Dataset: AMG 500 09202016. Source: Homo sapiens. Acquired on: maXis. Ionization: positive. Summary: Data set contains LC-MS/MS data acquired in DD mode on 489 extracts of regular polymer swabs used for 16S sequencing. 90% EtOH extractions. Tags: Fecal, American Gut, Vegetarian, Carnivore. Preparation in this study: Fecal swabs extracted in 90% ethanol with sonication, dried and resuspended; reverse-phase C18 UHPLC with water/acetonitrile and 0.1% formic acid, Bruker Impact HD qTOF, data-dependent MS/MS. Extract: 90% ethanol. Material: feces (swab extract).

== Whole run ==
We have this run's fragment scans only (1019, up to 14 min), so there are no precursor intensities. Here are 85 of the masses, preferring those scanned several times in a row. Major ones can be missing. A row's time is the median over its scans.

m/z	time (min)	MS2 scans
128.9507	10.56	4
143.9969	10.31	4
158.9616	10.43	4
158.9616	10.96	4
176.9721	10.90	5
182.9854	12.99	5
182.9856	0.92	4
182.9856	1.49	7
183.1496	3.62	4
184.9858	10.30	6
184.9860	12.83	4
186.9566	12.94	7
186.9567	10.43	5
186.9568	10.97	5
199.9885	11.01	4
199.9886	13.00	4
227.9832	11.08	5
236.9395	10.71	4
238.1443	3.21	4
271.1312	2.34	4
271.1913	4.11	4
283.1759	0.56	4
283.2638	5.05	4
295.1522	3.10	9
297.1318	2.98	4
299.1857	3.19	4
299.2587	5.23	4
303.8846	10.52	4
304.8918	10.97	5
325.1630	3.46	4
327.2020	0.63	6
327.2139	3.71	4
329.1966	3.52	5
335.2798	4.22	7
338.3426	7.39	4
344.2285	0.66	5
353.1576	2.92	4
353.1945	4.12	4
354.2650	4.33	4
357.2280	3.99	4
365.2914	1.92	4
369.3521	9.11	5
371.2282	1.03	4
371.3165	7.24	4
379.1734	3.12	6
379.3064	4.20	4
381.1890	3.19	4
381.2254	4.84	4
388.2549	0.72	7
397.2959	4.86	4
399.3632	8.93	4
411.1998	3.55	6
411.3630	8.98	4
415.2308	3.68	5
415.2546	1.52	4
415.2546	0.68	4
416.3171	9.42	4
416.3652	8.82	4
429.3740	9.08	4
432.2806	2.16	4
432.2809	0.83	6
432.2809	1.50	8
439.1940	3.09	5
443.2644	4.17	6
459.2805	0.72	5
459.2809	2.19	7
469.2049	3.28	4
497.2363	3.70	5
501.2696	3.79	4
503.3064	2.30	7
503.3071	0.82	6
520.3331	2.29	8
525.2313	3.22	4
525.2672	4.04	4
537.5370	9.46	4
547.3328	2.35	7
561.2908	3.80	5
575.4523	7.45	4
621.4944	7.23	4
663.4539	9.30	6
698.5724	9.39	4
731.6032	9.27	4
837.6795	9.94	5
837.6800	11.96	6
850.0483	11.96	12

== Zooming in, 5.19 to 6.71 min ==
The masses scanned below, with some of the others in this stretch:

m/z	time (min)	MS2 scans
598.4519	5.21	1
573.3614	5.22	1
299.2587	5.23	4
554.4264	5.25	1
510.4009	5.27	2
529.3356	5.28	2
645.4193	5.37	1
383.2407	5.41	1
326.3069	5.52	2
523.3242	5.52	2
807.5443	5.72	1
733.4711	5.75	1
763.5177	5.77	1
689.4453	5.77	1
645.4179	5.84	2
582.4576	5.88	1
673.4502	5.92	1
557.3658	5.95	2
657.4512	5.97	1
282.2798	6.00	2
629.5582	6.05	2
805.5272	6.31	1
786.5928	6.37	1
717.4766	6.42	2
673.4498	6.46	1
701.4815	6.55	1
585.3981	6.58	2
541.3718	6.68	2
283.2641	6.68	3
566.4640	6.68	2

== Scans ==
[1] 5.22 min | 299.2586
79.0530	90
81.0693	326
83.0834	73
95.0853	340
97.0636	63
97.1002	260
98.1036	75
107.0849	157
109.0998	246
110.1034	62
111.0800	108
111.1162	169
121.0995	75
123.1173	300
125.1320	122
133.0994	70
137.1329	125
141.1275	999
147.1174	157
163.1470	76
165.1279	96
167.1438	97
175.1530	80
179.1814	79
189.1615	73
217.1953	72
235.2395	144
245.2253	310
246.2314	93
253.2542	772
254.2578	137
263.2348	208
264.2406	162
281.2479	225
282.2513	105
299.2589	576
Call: Ion C18H35O3+, likely [M+H]+ of C18H34O3; structure open. Estimated probability 0.87.
Peak assignments: 299.2589 C18H35O3+ precursor; 281.2479 C18H33O2+ loss of H2O; 263.2348 C18H31O+ loss of 2 H2O; 245.2253 C18H29+ loss of 3 H2O; 217.1953 C16H25+; 167.1438 C11H19O+; 163.1470 C12H19+; 147.1174 C11H15+; 141.1275 C9H17O+; 137.1329 C10H17+; 125.1320 C9H17+; 123.1173 C9H15+; 111.1162 C8H15+; 111.0800 C7H11O+; 107.0849 C8H11+; 97.1002 C7H13+; 97.0636 C6H9O+; 95.0853 C7H11+; 81.0693 C6H9+; 79.0530 C6H7+
Structure candidates for C18H34O3 [M+H]+, most likely first: 10-Oxooctadecanoic acid, CCCCCCCCC(=O)CCCCCCCCC(=O)O 0.26; FA 18:1+1O, CCCCCCCCC1OC1CCCCCCCC(=O)O 0.05; other 0.69

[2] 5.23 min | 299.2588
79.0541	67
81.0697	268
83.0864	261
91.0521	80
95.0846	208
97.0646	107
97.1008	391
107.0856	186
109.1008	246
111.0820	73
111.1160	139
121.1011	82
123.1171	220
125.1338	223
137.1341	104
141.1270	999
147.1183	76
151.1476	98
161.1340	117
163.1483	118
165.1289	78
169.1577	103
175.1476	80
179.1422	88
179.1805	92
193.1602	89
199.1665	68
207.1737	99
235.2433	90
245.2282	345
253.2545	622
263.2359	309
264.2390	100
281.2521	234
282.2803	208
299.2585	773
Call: Ion C18H35O3+, likely [M+H]+ of C18H34O3; structure open. Estimated probability 0.87.
Peak assignments: 299.2585 C18H35O3+ precursor; 263.2359 C18H31O+ loss of 2 H2O; 169.1577 C11H21O+; 163.1483 C12H19+; 151.1476 C11H19+; 141.1270 C9H17O+; 123.1171 C9H15+; 121.1011 C9H13+; 111.1160 C8H15+; 109.1008 C8H13+; 107.0856 C8H11+; 97.1008 C7H13+; 97.0646 C6H9O+; 95.0846 C7H11+; 83.0864 C6H11+; 81.0697 C6H9+; 79.0541 C6H7+
Structure candidates for C18H34O3 [M+H]+, most likely first: 10-Oxooctadecanoic acid, CCCCCCCCC(=O)CCCCCCCCC(=O)O 0.26; FA 18:1+1O, CCCCCCCCC1OC1CCCCCCCC(=O)O 0.05; other 0.69

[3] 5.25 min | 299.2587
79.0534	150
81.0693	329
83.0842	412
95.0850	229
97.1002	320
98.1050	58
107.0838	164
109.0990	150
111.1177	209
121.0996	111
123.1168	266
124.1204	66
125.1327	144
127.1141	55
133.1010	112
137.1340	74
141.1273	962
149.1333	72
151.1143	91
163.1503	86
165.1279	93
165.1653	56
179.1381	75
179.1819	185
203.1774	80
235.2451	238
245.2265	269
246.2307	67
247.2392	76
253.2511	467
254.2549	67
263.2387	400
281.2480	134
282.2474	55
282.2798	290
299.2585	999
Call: Ion C18H35O3+, likely [M+H]+ of C18H34O3; structure open. Estimated probability 0.86.
Peak assignments: 299.2585 C18H35O3+ precursor; 281.2480 C18H33O2+ loss of H2O; 253.2511 C17H33O+ loss of CH2O2; 245.2265 C18H29+ loss of 3 H2O; 141.1273 C9H17O+; 133.1010 C10H13+; 125.1327 C9H17+; 123.1168 C9H15+; 97.1002 C7H13+; 95.0850 C7H11+; 81.0693 C6H9+; 79.0534 C6H7+
Structure candidates for C18H34O3 [M+H]+, most likely first: 10-Oxooctadecanoic acid, CCCCCCCCC(=O)CCCCCCCCC(=O)O 0.26; FA 18:1+1O, CCCCCCCCC1OC1CCCCCCCC(=O)O 0.05; other 0.69

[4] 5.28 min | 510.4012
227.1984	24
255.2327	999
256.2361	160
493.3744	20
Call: Tentatively CCCCCCCCCCCCCC(=O)OCCOCCOCCOCCOCCOCCO or a related isomer (C26H52O8, [M+NH4]+). Estimated probability 0.59. Class: Fatty Acyls.
Peak assignments: 255.2327 C16H31O2+

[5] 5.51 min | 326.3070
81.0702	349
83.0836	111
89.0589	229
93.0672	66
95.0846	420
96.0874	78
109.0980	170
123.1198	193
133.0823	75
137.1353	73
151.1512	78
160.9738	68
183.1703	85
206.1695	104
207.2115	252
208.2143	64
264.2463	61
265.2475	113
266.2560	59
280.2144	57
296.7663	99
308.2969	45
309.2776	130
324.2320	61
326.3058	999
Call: The ion is C20H40NO2+.

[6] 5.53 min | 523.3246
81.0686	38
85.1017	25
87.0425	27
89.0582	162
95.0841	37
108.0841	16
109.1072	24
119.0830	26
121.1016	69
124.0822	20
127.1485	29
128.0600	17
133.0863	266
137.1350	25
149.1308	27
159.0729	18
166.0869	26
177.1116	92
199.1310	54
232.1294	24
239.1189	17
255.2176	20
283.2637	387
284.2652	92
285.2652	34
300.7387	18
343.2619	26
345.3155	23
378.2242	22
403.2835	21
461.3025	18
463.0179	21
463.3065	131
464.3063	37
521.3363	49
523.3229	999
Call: Tentative composition C27H48NaO8+. This scan alone may not settle the call. Estimated probability 0.72.
Peak assignments: 523.3229 C27H48NaO8+ precursor; 463.3065 C27H43O6+; 345.3155 C24H41O+; 343.2619 C21H36NaO2+; 283.2637 C18H35O2+; 199.1310 C9H20NaO3+; 127.1485 C9H19+; 121.1016 C9H13+; 85.1017 C6H13+
Structure candidates for C27H48O8 [M+Na]+, most likely first: 2,3-diacetyloxypropyl 12-acetyloxyoctadecanoate, CCCCCCC(CCCCCCCCCCC(=O)OCC(COC(C)=O)OC(C)=O)OC(C)=O 0.24; other 0.76

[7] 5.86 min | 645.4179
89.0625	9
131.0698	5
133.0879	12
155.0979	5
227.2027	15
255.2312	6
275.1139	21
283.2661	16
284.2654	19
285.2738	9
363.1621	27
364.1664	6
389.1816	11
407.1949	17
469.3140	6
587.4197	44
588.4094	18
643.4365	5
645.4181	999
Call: The ion is C32H62NaO11+. This scan alone may not settle the call.

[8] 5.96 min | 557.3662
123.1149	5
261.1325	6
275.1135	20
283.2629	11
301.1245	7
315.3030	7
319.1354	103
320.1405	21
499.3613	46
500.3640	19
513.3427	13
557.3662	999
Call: [M+Na]+ of C28H54O9; probably CCCCCCCCCCCCCCCC(=O)OCCOCCOCCOCCOCCOCC(=O)O or a near isomer. Estimated probability 0.74. Class: Carboxylic acids and derivatives.
Peak assignments: 557.3662 C28H54NaO9+ precursor; 319.1354 C12H24NaO8+; 301.1245 C12H22NaO7+; 283.2629 C18H35O2+; 275.1135 C12H19O7+; 261.1325 C12H21O6+

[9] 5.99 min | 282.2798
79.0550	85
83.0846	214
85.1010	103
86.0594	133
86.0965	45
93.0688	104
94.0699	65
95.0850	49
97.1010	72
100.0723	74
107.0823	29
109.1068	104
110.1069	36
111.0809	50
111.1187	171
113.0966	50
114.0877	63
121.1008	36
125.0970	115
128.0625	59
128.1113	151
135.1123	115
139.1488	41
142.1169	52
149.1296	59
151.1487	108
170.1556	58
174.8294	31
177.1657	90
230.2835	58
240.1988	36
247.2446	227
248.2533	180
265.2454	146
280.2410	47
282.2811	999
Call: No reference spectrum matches. No formula scored well. By mass alone: 151.1487 C11H19+, 139.1488 C10H19+, 113.0966 C7H13O+, 111.0809 C7H11O+, 97.1010 C7H13+, 95.0850 C7H11+, 86.0965 C5H12N+, 86.0594 C4H8NO+, 85.1010 C6H13+, 83.0846 C6H11+, 79.0550 C6H7+. Often a marker: 86.0965 (leucine or isoleucine immonium); isomers are possible.

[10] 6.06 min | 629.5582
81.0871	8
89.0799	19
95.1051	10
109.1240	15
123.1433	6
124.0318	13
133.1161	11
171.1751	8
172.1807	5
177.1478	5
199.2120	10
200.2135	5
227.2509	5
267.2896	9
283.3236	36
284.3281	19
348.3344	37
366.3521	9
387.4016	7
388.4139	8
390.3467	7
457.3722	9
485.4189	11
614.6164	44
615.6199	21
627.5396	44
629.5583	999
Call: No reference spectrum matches. No formula scored well. By mass alone: 172.1807 C9H22N3+, 171.1751 C11H23O+.

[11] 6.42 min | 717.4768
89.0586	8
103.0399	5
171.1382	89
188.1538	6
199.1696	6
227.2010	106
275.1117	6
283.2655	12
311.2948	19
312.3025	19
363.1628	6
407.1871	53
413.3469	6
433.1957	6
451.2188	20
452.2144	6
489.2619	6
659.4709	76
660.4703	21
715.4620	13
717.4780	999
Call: Tentatively CCCCCCCCCCCCCCCCCC(=O)OCCOCCOCCOCCOCCOCCOCCOCCOCC(=O)O or a related isomer (C36H70O12, [M+Na]+). This scan alone may not settle the call. Estimated probability 0.55.
Peak assignments: 717.4780 C36H70NaO12+ precursor; 451.2188 C20H35O11+; 407.1871 C16H32NaO10+; 311.2948 C20H39O2+; 275.1117 C12H19O7+; 227.2010 C14H27O2+; 199.1696 C12H23O2+; 171.1382 C10H19O2+; 89.0586 C4H9O2+

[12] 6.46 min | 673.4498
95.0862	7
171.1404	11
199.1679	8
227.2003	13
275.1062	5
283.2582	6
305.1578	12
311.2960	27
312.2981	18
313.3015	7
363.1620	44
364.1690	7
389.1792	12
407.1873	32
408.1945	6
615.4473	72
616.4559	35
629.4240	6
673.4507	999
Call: [M+Na]+ of C34H66O11; probably CCCCCCCCCCCCCCCCCC(=O)OCCOCCOCCOCCOCCOCCOCCOCC(=O)O or a near isomer. Estimated probability 0.74.
Peak assignments: 673.4507 C34H66NaO11+ precursor; 407.1873 C16H32NaO10+; 389.1792 C16H30NaO9+; 227.2003 C14H27O2+; 199.1679 C12H23O2+; 95.0862 C7H11+

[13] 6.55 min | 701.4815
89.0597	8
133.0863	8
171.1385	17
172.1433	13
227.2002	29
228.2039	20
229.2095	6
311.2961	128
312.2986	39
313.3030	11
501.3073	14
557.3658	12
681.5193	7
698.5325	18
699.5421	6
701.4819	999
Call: The ion is C36H70NaO11+. Another ion of the same compound would help confirm this.

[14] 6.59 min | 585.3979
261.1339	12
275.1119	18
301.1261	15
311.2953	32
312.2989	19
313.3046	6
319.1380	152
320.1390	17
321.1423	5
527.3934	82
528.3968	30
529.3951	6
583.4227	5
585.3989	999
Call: [M+Na]+ of C30H58O9; probably CCCCCCCCCCCCCCCCCC(=O)OCCOCCOCCOCCOCCOCC(=O)O or a near isomer. Estimated probability 0.71. Class: Carboxylic acids and derivatives.
Peak assignments: 585.3989 C30H58NaO9+ precursor; 319.1380 C14H23O8+; 311.2953 C20H39O2+; 275.1119 C12H19O7+; 261.1339 C12H21O6+

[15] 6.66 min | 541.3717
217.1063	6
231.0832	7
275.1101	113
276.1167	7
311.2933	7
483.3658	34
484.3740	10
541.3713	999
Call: [M+Na]+ of C28H54O8; probably CCCCCCCCCCCCCCCCCC(=O)OCCOCCOCCOCCOCC(=O)O or a near isomer. Estimated probability 0.75. Class: Carboxylic acids and derivatives.
Peak assignments: 541.3713 C28H54NaO8+ precursor; 311.2933 C20H39O2+; 275.1101 C10H20NaO7+; 231.0832 C8H16NaO6+; 217.1063 C10H17O5+

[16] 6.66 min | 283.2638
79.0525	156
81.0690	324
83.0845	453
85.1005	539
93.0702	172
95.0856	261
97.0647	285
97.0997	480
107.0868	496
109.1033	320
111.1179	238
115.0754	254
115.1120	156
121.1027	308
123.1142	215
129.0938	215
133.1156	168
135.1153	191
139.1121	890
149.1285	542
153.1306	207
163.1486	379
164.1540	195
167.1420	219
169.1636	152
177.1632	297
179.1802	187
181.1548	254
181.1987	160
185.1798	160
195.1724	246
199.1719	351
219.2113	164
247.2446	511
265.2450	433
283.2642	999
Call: The ion is C18H35O2+. Possibly formed in the source.

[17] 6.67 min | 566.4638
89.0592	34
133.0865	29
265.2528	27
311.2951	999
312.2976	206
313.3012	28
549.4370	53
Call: [M+NH4]+ of C30H60O8; probably CCCCCCCCCCCCCCCCCC(=O)OCCOCCOCCOCCOCCOCCO or a near isomer. Estimated probability 0.72. Class: Fatty Acyls.
Peak assignments: 549.4370 C30H61O8+ loss of NH3; 311.2951 C20H39O2+

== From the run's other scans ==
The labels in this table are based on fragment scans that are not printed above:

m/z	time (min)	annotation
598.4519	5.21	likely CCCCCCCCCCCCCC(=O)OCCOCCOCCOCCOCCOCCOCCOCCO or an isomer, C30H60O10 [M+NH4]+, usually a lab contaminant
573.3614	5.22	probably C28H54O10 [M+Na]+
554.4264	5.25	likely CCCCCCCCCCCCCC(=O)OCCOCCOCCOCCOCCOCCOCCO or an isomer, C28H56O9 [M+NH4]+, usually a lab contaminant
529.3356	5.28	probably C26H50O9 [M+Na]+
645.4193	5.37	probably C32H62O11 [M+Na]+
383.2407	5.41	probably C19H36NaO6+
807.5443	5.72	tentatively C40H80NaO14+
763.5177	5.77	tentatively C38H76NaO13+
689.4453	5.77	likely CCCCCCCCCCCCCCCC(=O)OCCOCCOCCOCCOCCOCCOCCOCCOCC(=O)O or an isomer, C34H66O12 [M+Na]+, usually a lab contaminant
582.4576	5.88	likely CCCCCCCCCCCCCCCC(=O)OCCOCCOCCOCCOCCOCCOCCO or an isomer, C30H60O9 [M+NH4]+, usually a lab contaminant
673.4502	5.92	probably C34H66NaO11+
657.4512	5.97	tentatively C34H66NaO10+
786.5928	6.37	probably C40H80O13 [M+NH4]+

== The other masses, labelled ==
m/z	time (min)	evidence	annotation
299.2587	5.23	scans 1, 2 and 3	probably C18H34O3 [M+H]+
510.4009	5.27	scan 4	tentatively CCCCCCCCCCCCCC(=O)OCCOCCOCCOCCOCCOCCO or an isomer, C26H52O8 [M+NH4]+, usually a lab contaminant
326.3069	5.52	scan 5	probably C20H40NO2+
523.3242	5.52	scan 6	tentatively C27H48NaO8+
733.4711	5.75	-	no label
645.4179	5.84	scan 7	probably C32H62NaO11+
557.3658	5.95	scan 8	likely CCCCCCCCCCCCCCCC(=O)OCCOCCOCCOCCOCCOCC(=O)O or an isomer, C28H54O9 [M+Na]+, usually a lab contaminant
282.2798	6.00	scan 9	no label
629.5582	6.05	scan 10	no label
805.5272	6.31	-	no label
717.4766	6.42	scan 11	tentatively CCCCCCCCCCCCCCCCCC(=O)OCCOCCOCCOCCOCCOCCOCCOCCOCC(=O)O or an isomer, C36H70O12 [M+Na]+, usually a lab contaminant
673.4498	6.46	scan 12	likely CCCCCCCCCCCCCCCCCC(=O)OCCOCCOCCOCCOCCOCCOCCOCC(=O)O or an isomer, C34H66O11 [M+Na]+, usually a lab contaminant
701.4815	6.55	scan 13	probably C36H70NaO11+
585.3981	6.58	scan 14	likely CCCCCCCCCCCCCCCCCC(=O)OCCOCCOCCOCCOCCOCC(=O)O or an isomer, C30H58O9 [M+Na]+, usually a lab contaminant
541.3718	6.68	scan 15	likely CCCCCCCCCCCCCCCCCC(=O)OCCOCCOCCOCCOCC(=O)O or an isomer, C28H54O8 [M+Na]+, usually a lab contaminant
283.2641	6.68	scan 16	probably C18H35O2+
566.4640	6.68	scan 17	likely CCCCCCCCCCCCCCCCCC(=O)OCCOCCOCCOCCOCCOCCO or an isomer, C30H60O8 [M+NH4]+, usually a lab contaminant